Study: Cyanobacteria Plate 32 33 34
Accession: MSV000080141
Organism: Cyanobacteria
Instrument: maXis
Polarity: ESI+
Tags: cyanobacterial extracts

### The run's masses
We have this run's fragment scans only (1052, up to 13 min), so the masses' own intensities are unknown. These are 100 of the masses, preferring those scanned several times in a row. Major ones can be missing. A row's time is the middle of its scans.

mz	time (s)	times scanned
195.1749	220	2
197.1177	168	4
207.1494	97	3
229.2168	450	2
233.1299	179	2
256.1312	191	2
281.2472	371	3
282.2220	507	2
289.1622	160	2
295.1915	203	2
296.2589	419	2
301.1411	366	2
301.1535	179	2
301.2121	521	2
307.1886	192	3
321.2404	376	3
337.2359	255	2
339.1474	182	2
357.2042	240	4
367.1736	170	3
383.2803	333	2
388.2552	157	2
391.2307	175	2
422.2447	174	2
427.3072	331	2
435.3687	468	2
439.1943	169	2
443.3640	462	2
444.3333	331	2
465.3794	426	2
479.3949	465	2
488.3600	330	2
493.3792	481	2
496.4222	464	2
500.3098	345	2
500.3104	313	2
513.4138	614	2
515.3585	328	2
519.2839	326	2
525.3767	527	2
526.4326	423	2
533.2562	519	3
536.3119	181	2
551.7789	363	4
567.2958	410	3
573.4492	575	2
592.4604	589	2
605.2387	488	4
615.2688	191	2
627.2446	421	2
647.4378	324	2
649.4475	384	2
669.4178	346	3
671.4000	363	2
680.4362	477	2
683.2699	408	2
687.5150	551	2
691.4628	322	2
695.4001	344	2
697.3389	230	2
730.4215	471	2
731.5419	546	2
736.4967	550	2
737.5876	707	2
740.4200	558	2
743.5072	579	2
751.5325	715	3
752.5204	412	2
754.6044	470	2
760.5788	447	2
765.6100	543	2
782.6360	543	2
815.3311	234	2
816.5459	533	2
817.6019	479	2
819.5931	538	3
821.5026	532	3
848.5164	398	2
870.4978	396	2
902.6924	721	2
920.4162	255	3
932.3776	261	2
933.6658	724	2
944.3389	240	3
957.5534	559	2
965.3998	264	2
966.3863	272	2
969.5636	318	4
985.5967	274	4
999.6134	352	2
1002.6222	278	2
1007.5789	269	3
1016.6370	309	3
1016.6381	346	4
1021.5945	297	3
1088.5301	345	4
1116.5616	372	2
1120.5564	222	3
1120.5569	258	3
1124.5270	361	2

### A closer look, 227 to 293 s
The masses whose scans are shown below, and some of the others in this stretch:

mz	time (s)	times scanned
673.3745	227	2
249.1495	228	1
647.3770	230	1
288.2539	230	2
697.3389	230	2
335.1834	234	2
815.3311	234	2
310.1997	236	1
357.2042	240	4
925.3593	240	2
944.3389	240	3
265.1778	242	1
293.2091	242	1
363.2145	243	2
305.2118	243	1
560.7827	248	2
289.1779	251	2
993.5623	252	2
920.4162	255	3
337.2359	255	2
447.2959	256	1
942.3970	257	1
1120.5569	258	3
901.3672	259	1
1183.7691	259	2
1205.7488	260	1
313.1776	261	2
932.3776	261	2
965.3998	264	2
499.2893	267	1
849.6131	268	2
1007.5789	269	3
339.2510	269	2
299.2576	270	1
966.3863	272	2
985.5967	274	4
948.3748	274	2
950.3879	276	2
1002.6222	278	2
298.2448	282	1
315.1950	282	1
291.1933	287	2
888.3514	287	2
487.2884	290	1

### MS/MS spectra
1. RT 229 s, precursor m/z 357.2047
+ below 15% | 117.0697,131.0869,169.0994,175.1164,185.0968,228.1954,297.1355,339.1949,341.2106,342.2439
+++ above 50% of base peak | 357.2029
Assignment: Best ion formula, uncertain: C20H30NaO4+. A better scan would help confirm this.

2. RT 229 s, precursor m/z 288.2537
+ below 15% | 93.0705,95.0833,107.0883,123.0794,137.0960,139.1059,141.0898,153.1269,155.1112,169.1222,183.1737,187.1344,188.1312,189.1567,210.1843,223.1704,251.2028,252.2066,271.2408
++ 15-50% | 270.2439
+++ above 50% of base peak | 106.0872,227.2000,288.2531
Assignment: Tentatively Lauryl diethanolamide, CCCCCCCCCCCC(=O)N(CCO)CCO or a related isomer (C16H33NO3, [M+H]+). Likely class: Fatty Acyls.
Peak formulas, by exact mass:
  93.0705: C7H9+
  106.0872: C4H12NO2+
  123.0794: C8H11O+
  137.0960: C9H13O+
  141.0898: C8H13O2+
  153.1269: C10H17O+
  183.1737: C12H23O+
  210.1843: C13H24NO+
  227.2000: C14H27O2+ loss of C2H7NO
  270.2439: C16H32NO2+ loss of H2O
  288.2531: C16H34NO3+ (precursor)

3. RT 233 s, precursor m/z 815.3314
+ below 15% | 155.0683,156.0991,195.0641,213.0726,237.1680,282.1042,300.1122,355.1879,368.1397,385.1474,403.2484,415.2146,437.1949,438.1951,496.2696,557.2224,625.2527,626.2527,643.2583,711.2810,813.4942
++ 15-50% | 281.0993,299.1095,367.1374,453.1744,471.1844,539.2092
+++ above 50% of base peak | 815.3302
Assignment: Likely CC(O)CC(=O)OC(C)CC(=O)OC(C)CC(=O)OC(C)CC(=O)OC(C)CC(=O)OC(C)CC(=O)OC(C)CC(=O)OC(C)CC(=O)OC(C)CC(=O)O (C36H56O19, [M+Na]+). Likely class: Carboxylic acids and derivatives.
Peak formulas, by exact mass:
  155.0683: C6H12NaO3+
  195.0641: C10H11O4+
  213.0726: C8H14NaO5+
  237.1680: C11H25O5+
  281.0993: C12H18NaO6+
  299.1095: C12H20NaO7+
  403.2484: C24H35O5+
  415.2146: C17H35O11+
  625.2527: C23H45O19+
  815.3302: C36H56NaO19+ (precursor)
Possible structures for C36H56O19 [M+Na]+ (probability):
  CC(O)CC(=O)OC(C)CC(=O)OC(C)CC(=O)OC(C)CC(=O)OC(C)CC(=O)OC(C)CC(=O)OC(C)CC(=O)OC(C)CC(=O)OC(C)CC(=O)O: 0.74
  other: 0.26

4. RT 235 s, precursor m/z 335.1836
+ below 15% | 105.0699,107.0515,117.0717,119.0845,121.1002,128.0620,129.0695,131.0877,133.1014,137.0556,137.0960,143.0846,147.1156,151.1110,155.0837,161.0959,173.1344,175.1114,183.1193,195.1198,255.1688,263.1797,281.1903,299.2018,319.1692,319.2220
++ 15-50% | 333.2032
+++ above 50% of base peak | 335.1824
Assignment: Best ion formula, uncertain: C19H27O5+. The call may need more than this one scan.

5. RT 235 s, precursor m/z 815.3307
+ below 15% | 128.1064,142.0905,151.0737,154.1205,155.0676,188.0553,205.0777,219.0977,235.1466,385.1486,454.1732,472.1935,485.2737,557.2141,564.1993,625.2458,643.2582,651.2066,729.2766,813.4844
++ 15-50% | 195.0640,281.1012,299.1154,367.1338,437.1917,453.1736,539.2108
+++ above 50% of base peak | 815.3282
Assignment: Likely CC(O)CC(=O)OC(C)CC(=O)OC(C)CC(=O)OC(C)CC(=O)OC(C)CC(=O)OC(C)CC(=O)OC(C)CC(=O)OC(C)CC(=O)OC(C)CC(=O)O (C36H56O19, [M+Na]+). Likely class: Carboxylic acids and derivatives. A better scan would help confirm this.
Peak formulas, by exact mass:
  151.0737: C7H12NaO2+
  155.0676: C6H12NaO3+
  195.0640: C10H11O4+
  219.0977: C11H16NaO3+
  564.1993: C22H37NaO15+•
  651.2066: C25H40NaO18+
  815.3282: C36H56NaO19+ (precursor)
Possible structures for C36H56O19 [M+Na]+ (probability):
  CC(O)CC(=O)OC(C)CC(=O)OC(C)CC(=O)OC(C)CC(=O)OC(C)CC(=O)OC(C)CC(=O)OC(C)CC(=O)OC(C)CC(=O)OC(C)CC(=O)O: 0.74
  other: 0.26

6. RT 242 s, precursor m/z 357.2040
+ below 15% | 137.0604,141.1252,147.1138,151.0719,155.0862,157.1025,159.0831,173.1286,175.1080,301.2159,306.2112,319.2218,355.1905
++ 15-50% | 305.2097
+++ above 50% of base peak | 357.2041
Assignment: Best ion formula, uncertain: C20H30NaO4+.
Peak formulas, by exact mass:
  137.0604: C8H9O2+
  151.0719: C7H12NaO2+
  155.0862: C12H11+
  175.1080: C10H16NaO+
  357.2041: C20H30NaO4+ (precursor)

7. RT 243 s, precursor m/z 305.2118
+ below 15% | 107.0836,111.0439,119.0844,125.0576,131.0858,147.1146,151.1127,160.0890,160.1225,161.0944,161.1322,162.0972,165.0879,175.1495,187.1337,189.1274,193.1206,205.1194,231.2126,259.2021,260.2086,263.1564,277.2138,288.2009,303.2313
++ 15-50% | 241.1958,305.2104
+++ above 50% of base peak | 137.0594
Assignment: Mass differences fit CH2O2 + H2O to 241.1958. Ranked ion formulas (unconfirmed): C19H29O3+ 0.63. Under C19H29O3+: peaks explained: 241.1958 C18H25+, 189.1274 C13H17O+, 187.1337 C10H19O3+, 161.1322 C12H17+, 137.0594 C8H9O2+, 131.0858 C10H11+, 119.0844 C9H11+, 111.0439 C6H7O2+. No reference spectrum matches.

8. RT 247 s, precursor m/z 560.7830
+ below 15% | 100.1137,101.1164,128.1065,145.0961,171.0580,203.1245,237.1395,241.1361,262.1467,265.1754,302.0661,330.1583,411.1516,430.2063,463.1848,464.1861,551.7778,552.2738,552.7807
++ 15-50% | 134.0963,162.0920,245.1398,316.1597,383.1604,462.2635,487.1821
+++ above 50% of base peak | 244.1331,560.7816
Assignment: By mass alone: 145.0961 C6H13N2O2+, 134.0963 C9H12N+. No confident formula. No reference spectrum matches.

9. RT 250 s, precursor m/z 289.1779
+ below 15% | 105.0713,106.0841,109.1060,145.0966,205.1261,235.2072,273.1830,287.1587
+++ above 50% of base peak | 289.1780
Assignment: Best ion formula, uncertain: C16H26NaO3+. A better scan would help confirm this.

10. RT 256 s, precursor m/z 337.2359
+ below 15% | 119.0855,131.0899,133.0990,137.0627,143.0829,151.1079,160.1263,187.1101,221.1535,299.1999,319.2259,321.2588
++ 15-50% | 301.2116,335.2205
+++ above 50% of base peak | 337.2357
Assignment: Likely formula C20H32O4 ([M+H]+, ion C20H33O4+).

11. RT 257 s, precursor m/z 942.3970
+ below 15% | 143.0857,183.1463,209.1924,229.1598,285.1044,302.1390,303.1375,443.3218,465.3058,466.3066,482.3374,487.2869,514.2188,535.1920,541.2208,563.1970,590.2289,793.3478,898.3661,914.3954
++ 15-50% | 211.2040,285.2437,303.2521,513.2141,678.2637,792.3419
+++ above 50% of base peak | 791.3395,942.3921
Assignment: Best ion formula, uncertain: C42H65NNaO21+. Another ion of the same compound would help confirm this.
Peak formulas, by exact mass:
  143.0857: C11H11+
  211.2040: C14H27O+
  229.1598: C16H21O+
  285.2437: C17H33O3+
  302.1390: C17H20NO4+
  303.1375: C21H19O2+
  303.2521: C17H35O4+
  465.3058: C23H45O9+
  466.3066: C31H41NNaO+
  482.3374: C32H45NNaO+
  535.1920: C22H33NO14+•
  678.2637: C29H44NO17+
  914.3954: C41H65NNaO20+ loss of CO
  942.3921: C42H65NNaO21+ (precursor)

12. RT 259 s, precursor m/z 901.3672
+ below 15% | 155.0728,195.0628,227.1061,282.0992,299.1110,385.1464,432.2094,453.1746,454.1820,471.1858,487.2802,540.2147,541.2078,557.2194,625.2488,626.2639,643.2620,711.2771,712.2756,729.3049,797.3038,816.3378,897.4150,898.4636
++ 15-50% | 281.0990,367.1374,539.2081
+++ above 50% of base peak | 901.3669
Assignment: Likely CC(O)CC(=O)OC(C)CC(=O)OC(C)CC(=O)OC(C)CC(=O)OC(C)CC(=O)OC(C)CC(=O)OC(C)CC(=O)OC(C)CC(=O)OC(C)CC(=O)OC(C)CC(=O)O (C40H62O21, [M+Na]+). Likely class: Carboxylic acids and derivatives.
Peak formulas, by exact mass:
  195.0628: C8H12NaO4+
  227.1061: C15H15O2+
  281.0990: C12H18NaO6+
  487.2802: C30H40NaO4+
  540.2147: C24H37NaO12+•
  541.2078: C20H38NaO15+
  901.3669: C40H62NaO21+ (precursor)
Possible structures for C40H62O21 [M+Na]+ (probability):
  CC(O)CC(=O)OC(C)CC(=O)OC(C)CC(=O)OC(C)CC(=O)OC(C)CC(=O)OC(C)CC(=O)OC(C)CC(=O)OC(C)CC(=O)OC(C)CC(=O)OC(C)CC(=O)O: 0.73
  other: 0.27

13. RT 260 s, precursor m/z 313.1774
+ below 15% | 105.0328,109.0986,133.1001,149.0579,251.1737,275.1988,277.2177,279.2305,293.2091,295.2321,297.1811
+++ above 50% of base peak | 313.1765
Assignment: Best ion formula, uncertain: C18H26NaO3+. A better scan would help confirm this.

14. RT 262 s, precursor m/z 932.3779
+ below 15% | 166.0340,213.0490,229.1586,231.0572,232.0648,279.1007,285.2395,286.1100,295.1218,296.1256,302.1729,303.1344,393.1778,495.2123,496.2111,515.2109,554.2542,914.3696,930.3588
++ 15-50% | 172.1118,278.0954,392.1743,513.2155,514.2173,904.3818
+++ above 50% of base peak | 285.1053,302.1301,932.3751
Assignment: Mass differences fit H2O to 914.3696, CO to 904.3818. By mass alone: 172.1118 C12H14N+. No confident formula. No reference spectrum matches.

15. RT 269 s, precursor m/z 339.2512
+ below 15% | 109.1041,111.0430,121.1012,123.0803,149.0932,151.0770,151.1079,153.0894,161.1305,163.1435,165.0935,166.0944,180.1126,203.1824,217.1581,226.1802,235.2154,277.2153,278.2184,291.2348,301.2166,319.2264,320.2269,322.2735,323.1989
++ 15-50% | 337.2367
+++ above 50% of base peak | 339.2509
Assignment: By mass alone: 163.1435 C7H19N2O2+. Ranked ion formulas (unconfirmed): C20H35O4+ 0.10. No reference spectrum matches.

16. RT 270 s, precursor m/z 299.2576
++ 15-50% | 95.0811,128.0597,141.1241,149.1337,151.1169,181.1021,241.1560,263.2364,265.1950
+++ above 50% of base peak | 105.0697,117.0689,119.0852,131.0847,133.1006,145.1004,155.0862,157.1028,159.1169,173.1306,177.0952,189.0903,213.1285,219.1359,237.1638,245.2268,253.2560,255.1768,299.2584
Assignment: Best ion formula, uncertain: C18H35O3+.

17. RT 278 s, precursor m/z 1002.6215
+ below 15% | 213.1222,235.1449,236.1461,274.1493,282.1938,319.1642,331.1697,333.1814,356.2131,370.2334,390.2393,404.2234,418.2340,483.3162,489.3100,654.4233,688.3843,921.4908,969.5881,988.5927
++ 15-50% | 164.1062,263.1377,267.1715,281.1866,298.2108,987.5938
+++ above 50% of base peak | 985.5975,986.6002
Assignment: Best ion formula, uncertain: C50H84N9O12+.
Peak formulas, by exact mass:
  164.1062: C10H14NO+
  213.1222: C10H17N2O3+
  235.1449: C13H19N2O2+
  267.1715: C14H23N2O3+
  281.1866: C15H25N2O3+
  969.5881: C49H79N9O11+•
  985.5975: C50H81N8O12+ loss of NH3
  986.6002: C50H82N8O12+•
  987.5938: C49H81N9O12+•
Possible structures for C50H80N8O12 [M+NH4]+ (probability):
  Majusculamide C, CCC(C)C1OC(=O)C(C)C(CC)NC(=O)C(C)NC(=O)C(C)(C)C(=O)C(C)NC(=O)C(Cc2ccc(OC)cc2)N(C)C(=O)C(C(C)C)N(C)C(=O)CNC(=O)C(C(C)CC)N(C)C(=O)CNC1=O: 0.37
  CCC(C)C1OC(=O)C(C)C(CC)NC(=O)C(C)NC(=O)C(C)(C)C(=O)C(C)NC(=O)C(Cc2ccc(OC)cc2)N(C)C(=O)C(C(C)C)N(C)C(=O)CNC(=O)C(CC(C)C)N(C)C(=O)CNC1=O: 0.22
  other: 0.41

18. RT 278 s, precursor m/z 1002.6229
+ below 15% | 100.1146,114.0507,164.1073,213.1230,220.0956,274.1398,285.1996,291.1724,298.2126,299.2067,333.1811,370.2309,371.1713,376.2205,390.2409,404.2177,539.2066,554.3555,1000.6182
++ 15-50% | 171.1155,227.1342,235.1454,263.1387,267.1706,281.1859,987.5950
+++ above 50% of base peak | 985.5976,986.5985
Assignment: Best ion formula, uncertain: C50H84N9O12+. Likely class: Peptidomimetics.
Peak formulas, by exact mass:
  164.1073: C10H14NO+
  171.1155: C13H15+
  213.1230: C10H17N2O3+
  220.0956: C12H14NO3+
  227.1342: C6H19N4O5+
  235.1454: C13H19N2O2+
  263.1387: C14H19N2O3+
  267.1706: C14H23N2O3+
  281.1859: C15H25N2O3+
  298.2126: C15H28N3O3+
  299.2067: C14H27N4O3+
  985.5976: C50H81N8O12+ loss of NH3
  986.5985: C50H82N8O12+•
  987.5950: C49H81N9O12+•
Possible structures for C50H80N8O12 [M+NH4]+ (probability):
  Majusculamide C, CCC(C)C1OC(=O)C(C)C(CC)NC(=O)C(C)NC(=O)C(C)(C)C(=O)C(C)NC(=O)C(Cc2ccc(OC)cc2)N(C)C(=O)C(C(C)C)N(C)C(=O)CNC(=O)C(C(C)CC)N(C)C(=O)CNC1=O: 0.20
  CCC(C)C1OC(=O)C(C)C(CC)NC(=O)C(C)NC(=O)C(C)(C)C(=O)C(C)NC(=O)C(Cc2ccc(OC)cc2)N(C)C(=O)C(C(C)C)N(C)C(=O)CNC(=O)C(CC(C)C)N(C)C(=O)CNC1=O: 0.18
  C=C1OC(C(C)CC)C(=O)NCC(=O)N(C)C(CC(C)C)C(=O)NCC(=O)N(C)C(C(C)C)C(=O)N(C)C(Cc2ccc(OC)cc2)C(=O)NC(C)C(=O)C(C)(C)C(=O)NC(C)C(=O)NC(CC)C1O: 0.15
  other: 0.47

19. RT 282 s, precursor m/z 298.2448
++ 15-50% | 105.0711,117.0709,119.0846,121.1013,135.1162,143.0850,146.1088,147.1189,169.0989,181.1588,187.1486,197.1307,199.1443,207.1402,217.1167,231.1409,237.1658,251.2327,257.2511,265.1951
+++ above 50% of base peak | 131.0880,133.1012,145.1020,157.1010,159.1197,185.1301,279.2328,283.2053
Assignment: No confident formula. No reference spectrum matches.

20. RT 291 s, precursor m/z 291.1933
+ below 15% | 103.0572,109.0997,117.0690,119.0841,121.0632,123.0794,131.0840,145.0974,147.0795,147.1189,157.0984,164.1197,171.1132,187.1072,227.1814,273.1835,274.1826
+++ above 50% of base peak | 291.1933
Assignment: Best ion formula, uncertain: C16H28NaO3+.
Peak formulas, by exact mass:
  117.0690: C9H9+
  121.0632: C6H10NaO+
  123.0794: C8H11O+
  147.0795: C10H11O+
  164.1197: C11H16O+•
  273.1835: C16H26NaO2+ loss of H2O
  291.1933: C16H28NaO3+ (precursor)

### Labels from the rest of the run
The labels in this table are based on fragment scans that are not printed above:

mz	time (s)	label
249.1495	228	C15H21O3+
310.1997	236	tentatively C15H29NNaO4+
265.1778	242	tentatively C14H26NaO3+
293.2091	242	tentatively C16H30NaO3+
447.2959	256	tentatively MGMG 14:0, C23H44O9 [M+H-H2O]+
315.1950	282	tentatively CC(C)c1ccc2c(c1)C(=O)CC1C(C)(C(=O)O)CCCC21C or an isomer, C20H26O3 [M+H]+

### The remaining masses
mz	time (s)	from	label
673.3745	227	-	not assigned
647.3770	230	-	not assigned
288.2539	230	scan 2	tentatively Lauryl diethanolamide or an isomer, C16H33NO3 [M+H]+, usually a lab contaminant
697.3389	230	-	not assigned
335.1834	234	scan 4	tentatively C19H27O5+
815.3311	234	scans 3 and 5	likely CC(O)CC(=O)OC(C)CC(=O)OC(C)CC(=O)OC(C)CC(=O)OC(C)CC(=O)OC(C)CC(=O)OC(C)CC(=O)OC(C)CC(=O)OC(C)CC(=O)O, C36H56O19 [M+Na]+, usually a lab contaminant
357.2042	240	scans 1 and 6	tentatively C20H30NaO4+
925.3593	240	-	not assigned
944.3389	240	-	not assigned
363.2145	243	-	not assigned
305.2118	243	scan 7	not assigned
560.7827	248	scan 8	not assigned
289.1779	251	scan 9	tentatively C16H26NaO3+
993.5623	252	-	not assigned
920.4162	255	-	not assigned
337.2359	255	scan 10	probably C20H32O4 [M+H]+
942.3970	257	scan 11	tentatively C42H65NNaO21+
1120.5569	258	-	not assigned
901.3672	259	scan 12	likely CC(O)CC(=O)OC(C)CC(=O)OC(C)CC(=O)OC(C)CC(=O)OC(C)CC(=O)OC(C)CC(=O)OC(C)CC(=O)OC(C)CC(=O)OC(C)CC(=O)OC(C)CC(=O)O, C40H62O21 [M+Na]+
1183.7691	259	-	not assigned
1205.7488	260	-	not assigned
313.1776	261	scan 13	tentatively C18H26NaO3+
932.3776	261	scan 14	not assigned
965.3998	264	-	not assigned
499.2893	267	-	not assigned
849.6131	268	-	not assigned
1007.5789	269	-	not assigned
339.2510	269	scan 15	not assigned
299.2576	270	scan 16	tentatively C18H35O3+
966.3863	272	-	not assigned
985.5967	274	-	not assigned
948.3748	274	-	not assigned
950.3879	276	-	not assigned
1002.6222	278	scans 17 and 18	tentatively C50H84N9O12+
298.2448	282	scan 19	not assigned
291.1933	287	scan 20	tentatively C16H28NaO3+
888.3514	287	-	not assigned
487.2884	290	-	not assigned